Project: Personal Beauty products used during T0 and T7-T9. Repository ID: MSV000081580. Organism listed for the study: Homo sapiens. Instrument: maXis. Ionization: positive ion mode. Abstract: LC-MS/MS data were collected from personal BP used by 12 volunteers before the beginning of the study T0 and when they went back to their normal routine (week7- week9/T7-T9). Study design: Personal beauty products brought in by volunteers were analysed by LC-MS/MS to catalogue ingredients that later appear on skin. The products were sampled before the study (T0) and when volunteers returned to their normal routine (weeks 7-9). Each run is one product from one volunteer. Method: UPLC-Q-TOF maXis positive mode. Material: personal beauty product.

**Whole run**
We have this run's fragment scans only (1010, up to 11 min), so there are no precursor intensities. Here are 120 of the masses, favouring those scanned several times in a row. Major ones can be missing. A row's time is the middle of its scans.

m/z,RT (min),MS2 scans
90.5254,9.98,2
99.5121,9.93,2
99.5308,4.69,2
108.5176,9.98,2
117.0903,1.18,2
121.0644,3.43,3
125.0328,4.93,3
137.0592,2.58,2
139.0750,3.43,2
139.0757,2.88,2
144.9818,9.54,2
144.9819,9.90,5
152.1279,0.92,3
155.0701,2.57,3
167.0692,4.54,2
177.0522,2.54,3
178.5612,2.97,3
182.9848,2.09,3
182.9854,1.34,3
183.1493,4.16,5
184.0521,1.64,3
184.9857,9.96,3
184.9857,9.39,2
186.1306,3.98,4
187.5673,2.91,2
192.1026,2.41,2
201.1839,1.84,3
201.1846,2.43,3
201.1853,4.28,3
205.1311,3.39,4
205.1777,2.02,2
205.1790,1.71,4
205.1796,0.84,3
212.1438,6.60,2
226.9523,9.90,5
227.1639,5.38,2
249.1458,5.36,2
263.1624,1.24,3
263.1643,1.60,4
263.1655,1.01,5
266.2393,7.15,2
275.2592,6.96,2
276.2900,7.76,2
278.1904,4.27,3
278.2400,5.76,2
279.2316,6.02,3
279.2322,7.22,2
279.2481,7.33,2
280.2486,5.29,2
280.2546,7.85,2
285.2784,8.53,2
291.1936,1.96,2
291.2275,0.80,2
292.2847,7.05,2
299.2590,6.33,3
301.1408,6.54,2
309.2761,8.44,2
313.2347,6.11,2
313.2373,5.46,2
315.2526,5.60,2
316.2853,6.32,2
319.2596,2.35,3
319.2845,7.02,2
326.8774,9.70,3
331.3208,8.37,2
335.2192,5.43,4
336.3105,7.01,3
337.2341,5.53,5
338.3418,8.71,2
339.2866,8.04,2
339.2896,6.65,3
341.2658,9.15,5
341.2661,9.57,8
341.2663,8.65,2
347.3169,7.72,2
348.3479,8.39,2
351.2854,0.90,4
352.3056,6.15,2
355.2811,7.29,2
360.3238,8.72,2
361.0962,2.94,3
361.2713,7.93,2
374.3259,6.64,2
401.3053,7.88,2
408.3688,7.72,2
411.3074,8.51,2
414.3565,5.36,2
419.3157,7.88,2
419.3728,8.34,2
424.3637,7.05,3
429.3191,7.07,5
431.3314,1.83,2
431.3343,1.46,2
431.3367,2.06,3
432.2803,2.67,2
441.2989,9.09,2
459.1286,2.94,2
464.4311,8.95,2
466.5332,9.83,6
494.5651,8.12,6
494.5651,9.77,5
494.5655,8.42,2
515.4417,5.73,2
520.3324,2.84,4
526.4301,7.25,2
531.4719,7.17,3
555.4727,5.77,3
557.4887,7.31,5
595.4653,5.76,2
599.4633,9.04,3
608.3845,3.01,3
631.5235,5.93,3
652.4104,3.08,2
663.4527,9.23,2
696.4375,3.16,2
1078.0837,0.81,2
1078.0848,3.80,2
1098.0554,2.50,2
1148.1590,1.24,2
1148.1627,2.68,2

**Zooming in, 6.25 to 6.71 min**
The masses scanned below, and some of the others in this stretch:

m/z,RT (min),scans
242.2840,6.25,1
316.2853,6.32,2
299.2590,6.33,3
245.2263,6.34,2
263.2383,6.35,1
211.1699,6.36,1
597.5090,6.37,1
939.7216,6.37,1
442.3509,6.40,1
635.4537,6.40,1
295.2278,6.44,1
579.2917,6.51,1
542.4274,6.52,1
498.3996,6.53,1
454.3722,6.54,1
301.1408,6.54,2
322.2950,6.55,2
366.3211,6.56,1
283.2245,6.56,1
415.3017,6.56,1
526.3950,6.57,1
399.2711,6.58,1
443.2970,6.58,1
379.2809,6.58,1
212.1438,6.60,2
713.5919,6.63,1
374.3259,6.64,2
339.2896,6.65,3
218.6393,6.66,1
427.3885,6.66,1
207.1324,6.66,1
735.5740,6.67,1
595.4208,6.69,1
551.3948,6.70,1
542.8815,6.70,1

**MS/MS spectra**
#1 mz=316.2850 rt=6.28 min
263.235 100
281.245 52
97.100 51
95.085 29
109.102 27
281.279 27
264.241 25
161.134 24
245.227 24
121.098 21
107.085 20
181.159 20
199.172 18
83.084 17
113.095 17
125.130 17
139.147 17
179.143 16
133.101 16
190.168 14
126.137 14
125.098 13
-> Best ion formula, uncertain: C18H38NO3+. Confidence 0.85.
Fragment ions: 83.084: C6H11+ | 95.085: C7H11+ | 97.100: C7H13+ | 107.085: C8H11+ | 109.102: C8H13+ | 113.095: C7H13O+ | 133.101: C10H13+ | 139.147: C10H19+ | 245.227: C18H29+ | 263.235: C18H31O+ | 281.245: C18H33O2+

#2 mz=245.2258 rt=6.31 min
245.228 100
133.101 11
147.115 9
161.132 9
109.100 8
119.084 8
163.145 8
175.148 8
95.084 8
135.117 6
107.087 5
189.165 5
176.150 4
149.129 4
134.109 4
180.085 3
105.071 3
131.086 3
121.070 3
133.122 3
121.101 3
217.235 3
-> Ion formula C18H29+; adduct and structure open. Confidence 0.96.
Fragment ions: 95.084: C7H11+ | 105.071: C8H9+ | 107.087: C8H11+ | 109.100: C8H13+ | 119.084: C9H11+ | 121.101: C9H13+ | 131.086: C10H11+ | 133.101: C10H13+ | 135.117: C10H15+ | 161.132: C12H17+ | 175.148: C13H19+ | 189.165: C14H21+ | 245.228: C18H29+ precursor
Candidates for C18H30O [M+H-H2O]+, with the chance of each: octadeca-7,9,12,15-tetraen-6-ol, CCC=CCC=CCC=CC=CC(O)CCCCC 17% | octadeca-3,6,10,12-tetraen-9-ol, CCC=CCC=CCC(O)C=CC=CCCCCC 11% | octadeca-3,5,9,12-tetraen-7-ol, CCC=CC=CC(O)CC=CCC=CCCCCC 4% | octadeca-4,6,9,12-tetraen-3-ol, CCCCCC=CCC=CCC=CC=CC(O)CC 4% | none of these 64%

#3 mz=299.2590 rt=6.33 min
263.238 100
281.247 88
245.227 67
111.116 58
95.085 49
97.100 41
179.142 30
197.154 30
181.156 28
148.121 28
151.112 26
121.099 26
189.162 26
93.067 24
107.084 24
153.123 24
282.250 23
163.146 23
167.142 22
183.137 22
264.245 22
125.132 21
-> Ion formula C18H35O3+; adduct and structure open. Confidence 1.00.
Fragment ions: 95.085: C7H11+ | 97.100: C7H13+ | 111.116: C8H15+ | 125.132: C9H17+ | 151.112: C10H15O+ | 167.142: C11H19O+ | 183.137: C11H19O2+ | 197.154: C12H21O2+ | 245.227: C18H29+ | 263.238: C18H31O+ | 281.247: C18H33O2+

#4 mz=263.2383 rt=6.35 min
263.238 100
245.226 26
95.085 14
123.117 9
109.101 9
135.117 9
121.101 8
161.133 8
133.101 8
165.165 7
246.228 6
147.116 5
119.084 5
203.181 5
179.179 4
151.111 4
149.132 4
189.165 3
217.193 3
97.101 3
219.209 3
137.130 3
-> Ion formula C18H31O+; adduct and structure open. Confidence 1.00. Likely class: Fatty Acyls.
Fragment ions: 95.085: C7H11+ | 97.101: C7H13+ | 109.101: C8H13+ | 119.084: C9H11+ | 121.101: C9H13+ | 123.117: C9H15+ | 133.101: C10H13+ | 135.117: C10H15+ | 147.116: C11H15+ | 149.132: C11H17+ | 151.111: C10H15O+ | 161.133: C12H17+ | 165.165: C12H21+ | 179.179: C13H23+ | 189.165: C14H21+ | 203.181: C15H23+ | 217.193: C16H25+ | 219.209: C16H27+ | 245.226: C18H29+ | 263.238: C18H31O+ precursor

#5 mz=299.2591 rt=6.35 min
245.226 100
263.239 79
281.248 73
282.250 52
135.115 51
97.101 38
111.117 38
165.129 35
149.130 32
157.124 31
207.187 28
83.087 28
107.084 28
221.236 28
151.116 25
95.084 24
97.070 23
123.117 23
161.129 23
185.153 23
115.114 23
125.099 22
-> Ion formula C18H35O3+; adduct and structure open. Much of the strong signal is not assigned to this ion.

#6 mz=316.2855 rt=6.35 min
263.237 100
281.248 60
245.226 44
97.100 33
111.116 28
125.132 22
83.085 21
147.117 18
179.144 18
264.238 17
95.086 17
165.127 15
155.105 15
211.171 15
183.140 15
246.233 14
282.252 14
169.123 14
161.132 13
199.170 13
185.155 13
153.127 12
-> Ion formula C18H38NO3+; adduct and structure open. Confidence 1.00.
Fragment ions: 83.085: C6H11+ | 95.086: C7H11+ | 97.100: C7H13+ | 111.116: C8H15+ | 125.132: C9H17+ | 147.117: C11H15+ | 153.127: C10H17O+ | 155.105: C9H15O2+ | 161.132: C12H17+ | 165.127: C11H17O+ | 169.123: C10H17O2+ | 199.170: C12H23O2+ | 245.226: C18H29+ | 263.237: C18H31O+ | 281.248: C18H33O2+

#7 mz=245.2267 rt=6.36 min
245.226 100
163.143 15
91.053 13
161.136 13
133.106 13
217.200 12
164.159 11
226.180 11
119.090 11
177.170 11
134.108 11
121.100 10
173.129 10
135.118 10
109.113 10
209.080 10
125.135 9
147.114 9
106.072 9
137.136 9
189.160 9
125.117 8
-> Best ion formula, uncertain: C18H29+. This scan alone may not settle the call.

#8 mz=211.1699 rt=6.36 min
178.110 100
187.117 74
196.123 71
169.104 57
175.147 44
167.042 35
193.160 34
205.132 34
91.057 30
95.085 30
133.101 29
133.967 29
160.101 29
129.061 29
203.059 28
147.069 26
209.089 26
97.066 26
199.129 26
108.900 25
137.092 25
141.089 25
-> Best ion formula, uncertain: C13H23O2+. Much of the strong signal is not assigned to this ion.

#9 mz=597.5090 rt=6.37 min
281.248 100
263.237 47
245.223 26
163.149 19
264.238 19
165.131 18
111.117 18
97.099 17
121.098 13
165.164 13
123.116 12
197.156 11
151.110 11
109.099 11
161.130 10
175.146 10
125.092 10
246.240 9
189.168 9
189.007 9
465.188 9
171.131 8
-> Best ion formula, uncertain: C36H69O6+. This ion alone may not settle the call. Confidence 0.88.
Fragment ions: 111.117: C8H15+ | 123.116: C9H15+ | 163.149: C12H19+ | 165.164: C12H21+ | 263.237: C18H31O+ | 281.248: C18H33O2+

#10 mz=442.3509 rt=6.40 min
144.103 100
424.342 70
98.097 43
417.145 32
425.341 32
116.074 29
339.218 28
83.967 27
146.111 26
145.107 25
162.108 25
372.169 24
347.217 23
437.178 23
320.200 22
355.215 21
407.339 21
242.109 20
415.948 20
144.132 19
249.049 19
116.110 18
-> Ranked ion formulas (unconfirmed): C25H48NO5+ 0.52. The first would be C25H47NO5 as [M+H]+. Assuming C25H48NO5+: fragment formulas: 424.342 C25H46NO4+, 144.103 C7H14NO2+, 98.097 C6H12N+. Neutral losses: H2O to 424.342.

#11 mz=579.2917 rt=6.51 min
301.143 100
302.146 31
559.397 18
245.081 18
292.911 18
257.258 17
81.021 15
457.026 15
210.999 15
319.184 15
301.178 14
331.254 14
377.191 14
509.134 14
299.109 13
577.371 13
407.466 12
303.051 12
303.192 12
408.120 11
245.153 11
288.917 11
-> Best ion formula, uncertain: C32H44NaO8+. This ion alone may not settle the call.

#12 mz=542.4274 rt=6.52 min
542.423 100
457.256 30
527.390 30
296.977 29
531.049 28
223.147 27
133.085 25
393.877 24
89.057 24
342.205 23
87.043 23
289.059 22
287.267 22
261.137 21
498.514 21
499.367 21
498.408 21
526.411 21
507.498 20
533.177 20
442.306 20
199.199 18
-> Best ion formula, uncertain: C27H60NO9+. This spectrum alone may not be enough to confirm it. Much of the strong signal is not assigned to this ion.

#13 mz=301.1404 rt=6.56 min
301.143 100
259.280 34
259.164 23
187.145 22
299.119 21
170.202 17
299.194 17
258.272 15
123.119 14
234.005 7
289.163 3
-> Best ion formula, uncertain: C16H22NaO4+. This ion alone may not settle the call.

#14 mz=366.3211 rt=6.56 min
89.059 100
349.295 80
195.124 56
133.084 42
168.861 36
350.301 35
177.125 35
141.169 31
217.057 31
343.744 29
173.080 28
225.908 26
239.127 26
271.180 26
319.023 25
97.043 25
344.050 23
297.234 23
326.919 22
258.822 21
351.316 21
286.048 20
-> Neutral losses: NH3 to 349.295. Low-mass fragments fit 89.059 C4H9O2+. Possible markers: 89.059 (polyethylene glycol unit).

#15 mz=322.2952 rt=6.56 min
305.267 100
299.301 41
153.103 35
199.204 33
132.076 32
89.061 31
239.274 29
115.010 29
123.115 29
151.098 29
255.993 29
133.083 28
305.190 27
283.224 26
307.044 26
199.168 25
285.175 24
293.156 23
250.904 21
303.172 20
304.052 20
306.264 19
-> Best ion formula, uncertain: C17H40NO4+. This spectrum alone may not be enough to confirm it. Much of the strong signal is not assigned to this ion.

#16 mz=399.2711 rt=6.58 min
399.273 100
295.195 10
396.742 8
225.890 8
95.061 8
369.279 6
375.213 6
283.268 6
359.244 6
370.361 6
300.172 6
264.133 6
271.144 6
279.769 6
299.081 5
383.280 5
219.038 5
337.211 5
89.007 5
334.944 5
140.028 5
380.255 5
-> Ion formula C20H40NaO6+; adduct and structure open. This ion alone may not settle the call.

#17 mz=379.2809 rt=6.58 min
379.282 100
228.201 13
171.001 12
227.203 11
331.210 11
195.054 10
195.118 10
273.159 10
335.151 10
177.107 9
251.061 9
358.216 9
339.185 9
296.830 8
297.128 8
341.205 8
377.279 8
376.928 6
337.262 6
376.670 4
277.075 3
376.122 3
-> Ion formula C21H40NaO4+; adduct and structure open. This ion alone may not settle the call.

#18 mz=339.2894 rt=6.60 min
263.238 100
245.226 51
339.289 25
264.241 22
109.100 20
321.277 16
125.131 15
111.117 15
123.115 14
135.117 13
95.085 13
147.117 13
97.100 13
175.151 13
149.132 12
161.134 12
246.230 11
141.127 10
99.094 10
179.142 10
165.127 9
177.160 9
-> Ion formula C21H39O3+; adduct and structure open. Confidence 1.00.
Fragment ions: 95.085: C7H11+ | 97.100: C7H13+ | 109.100: C8H13+ | 111.117: C8H15+ | 123.115: C9H15+ | 135.117: C10H15+ | 141.127: C9H17O+ | 147.117: C11H15+ | 149.132: C11H17+ | 165.127: C11H17O+ | 179.142: C12H19O+ | 245.226: C18H29+ | 263.238: C18H31O+ | 321.277: C21H37O2+ | 339.289: C21H39O3+ precursor

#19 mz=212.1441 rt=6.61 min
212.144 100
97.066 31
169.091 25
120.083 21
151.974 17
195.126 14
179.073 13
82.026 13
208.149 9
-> Best ion formula, uncertain: C15H18N+. This scan alone may not settle the call. Much of the strong signal is not assigned to this ion.

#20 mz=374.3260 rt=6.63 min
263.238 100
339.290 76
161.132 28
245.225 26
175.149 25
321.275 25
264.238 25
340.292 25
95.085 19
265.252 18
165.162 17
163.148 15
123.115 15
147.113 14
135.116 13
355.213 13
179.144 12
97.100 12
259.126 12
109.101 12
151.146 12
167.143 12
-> Ion formula C21H44NO4+; adduct and structure open. This ion alone may not settle the call. Confidence 0.91.
Fragment ions: 95.085: C7H11+ | 97.100: C7H13+ | 109.101: C8H13+ | 135.116: C10H15+ | 161.132: C12H17+ | 163.148: C12H19+ | 167.143: C11H19O+ | 175.149: C13H19+ | 179.144: C12H19O+ | 245.225: C18H29+ | 263.238: C18H31O+ | 265.252: C18H33O+ | 339.290: C21H39O3+

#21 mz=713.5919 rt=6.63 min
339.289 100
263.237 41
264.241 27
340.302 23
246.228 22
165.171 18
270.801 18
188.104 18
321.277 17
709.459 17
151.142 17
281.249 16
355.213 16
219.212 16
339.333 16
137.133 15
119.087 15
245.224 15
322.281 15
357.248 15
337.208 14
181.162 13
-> Best ion formula, uncertain: C42H81O8+. This ion alone may not settle the call. Much of the strong signal is not assigned to this ion.

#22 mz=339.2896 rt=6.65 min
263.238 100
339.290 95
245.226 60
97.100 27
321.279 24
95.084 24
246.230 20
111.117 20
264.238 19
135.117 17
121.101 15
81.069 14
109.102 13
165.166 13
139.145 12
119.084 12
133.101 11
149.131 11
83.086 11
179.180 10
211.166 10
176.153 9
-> Ion formula C21H39O3+; adduct and structure open. Confidence 1.00.
Fragment ions: 81.069: C6H9+ | 83.086: C6H11+ | 95.084: C7H11+ | 97.100: C7H13+ | 109.102: C8H13+ | 111.117: C8H15+ | 119.084: C9H11+ | 121.101: C9H13+ | 133.101: C10H13+ | 135.117: C10H15+ | 179.180: C13H23+ | 245.226: C18H29+ | 263.238: C18H31O+ | 321.279: C21H37O2+ | 339.290: C21H39O3+ precursor

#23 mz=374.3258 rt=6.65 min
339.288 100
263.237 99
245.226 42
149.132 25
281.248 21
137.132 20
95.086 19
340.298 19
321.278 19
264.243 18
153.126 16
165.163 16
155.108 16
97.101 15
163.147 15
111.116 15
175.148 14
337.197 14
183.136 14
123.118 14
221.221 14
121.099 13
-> Best ion formula, uncertain: C21H44NO4+. Confidence 0.81.
Fragment ions: 95.086: C7H11+ | 97.101: C7H13+ | 111.116: C8H15+ | 137.132: C10H17+ | 149.132: C11H17+ | 153.126: C10H17O+ | 163.147: C12H19+ | 165.163: C12H21+ | 175.148: C13H19+ | 183.136: C11H19O2+ | 245.226: C18H29+ | 263.237: C18H31O+ | 281.248: C18H33O2+ | 321.278: C21H37O2+ | 339.288: C21H39O3+

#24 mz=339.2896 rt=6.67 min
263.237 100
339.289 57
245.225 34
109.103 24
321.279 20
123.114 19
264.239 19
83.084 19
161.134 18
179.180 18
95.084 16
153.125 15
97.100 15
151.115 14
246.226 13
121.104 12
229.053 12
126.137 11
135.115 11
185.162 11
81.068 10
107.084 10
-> Tentatively the lipid FA 18:2 ester of propylene glycol (C21H38O3, [M+H]+). Confidence 0.57.
Fragment ions: 95.084: C7H11+ | 97.100: C7H13+ | 107.084: C8H11+ | 135.115: C10H15+ | 179.180: C13H23+ | 245.225: C18H29+ | 263.237: C18H31O+ | 321.279: C21H37O2+ | 339.289: C21H39O3+ precursor

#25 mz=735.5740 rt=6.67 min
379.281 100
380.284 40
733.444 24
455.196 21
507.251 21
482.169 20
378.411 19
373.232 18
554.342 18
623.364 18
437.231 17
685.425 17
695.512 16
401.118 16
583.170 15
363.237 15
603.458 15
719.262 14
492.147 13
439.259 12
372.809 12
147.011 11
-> Best ion formula, uncertain: C42H80NaO8+. This ion alone may not settle the call. Much of the strong signal is not assigned to this ion.

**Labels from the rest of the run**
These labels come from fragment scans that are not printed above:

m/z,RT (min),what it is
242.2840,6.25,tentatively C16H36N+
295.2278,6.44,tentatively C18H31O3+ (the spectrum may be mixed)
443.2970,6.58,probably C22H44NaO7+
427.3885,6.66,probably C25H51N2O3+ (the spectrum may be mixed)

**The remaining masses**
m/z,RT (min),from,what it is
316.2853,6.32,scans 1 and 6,tentatively C18H38NO3+
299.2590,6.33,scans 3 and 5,C18H35O3+
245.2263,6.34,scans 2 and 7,C18H29+
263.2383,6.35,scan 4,C18H31O+
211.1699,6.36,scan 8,tentatively C13H23O2+ (the spectrum may be mixed)
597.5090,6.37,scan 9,tentatively C36H69O6+
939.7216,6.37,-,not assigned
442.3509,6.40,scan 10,not assigned
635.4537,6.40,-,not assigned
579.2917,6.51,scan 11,tentatively C32H44NaO8+
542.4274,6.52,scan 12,tentatively C27H60NO9+ (the spectrum may be mixed)
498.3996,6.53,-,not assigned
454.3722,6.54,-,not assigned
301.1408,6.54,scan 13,tentatively C16H22NaO4+
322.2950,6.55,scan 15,tentatively C17H40NO4+ (the spectrum may be mixed)
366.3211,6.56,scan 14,not assigned
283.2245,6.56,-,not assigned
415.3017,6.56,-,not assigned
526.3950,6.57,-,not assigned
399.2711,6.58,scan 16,probably C20H40NaO6+
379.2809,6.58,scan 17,probably C21H40NaO4+
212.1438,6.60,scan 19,tentatively C15H18N+ (the spectrum may be mixed)
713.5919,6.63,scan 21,tentatively C42H81O8+ (the spectrum may be mixed)
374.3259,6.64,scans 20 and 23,probably C21H44NO4+
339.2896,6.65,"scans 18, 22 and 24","tentatively FA 18:2 ester of propylene glycol, C21H38O3 [M+H]+"
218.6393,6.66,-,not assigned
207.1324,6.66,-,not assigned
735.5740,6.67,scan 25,tentatively C42H80NaO8+ (the spectrum may be mixed)
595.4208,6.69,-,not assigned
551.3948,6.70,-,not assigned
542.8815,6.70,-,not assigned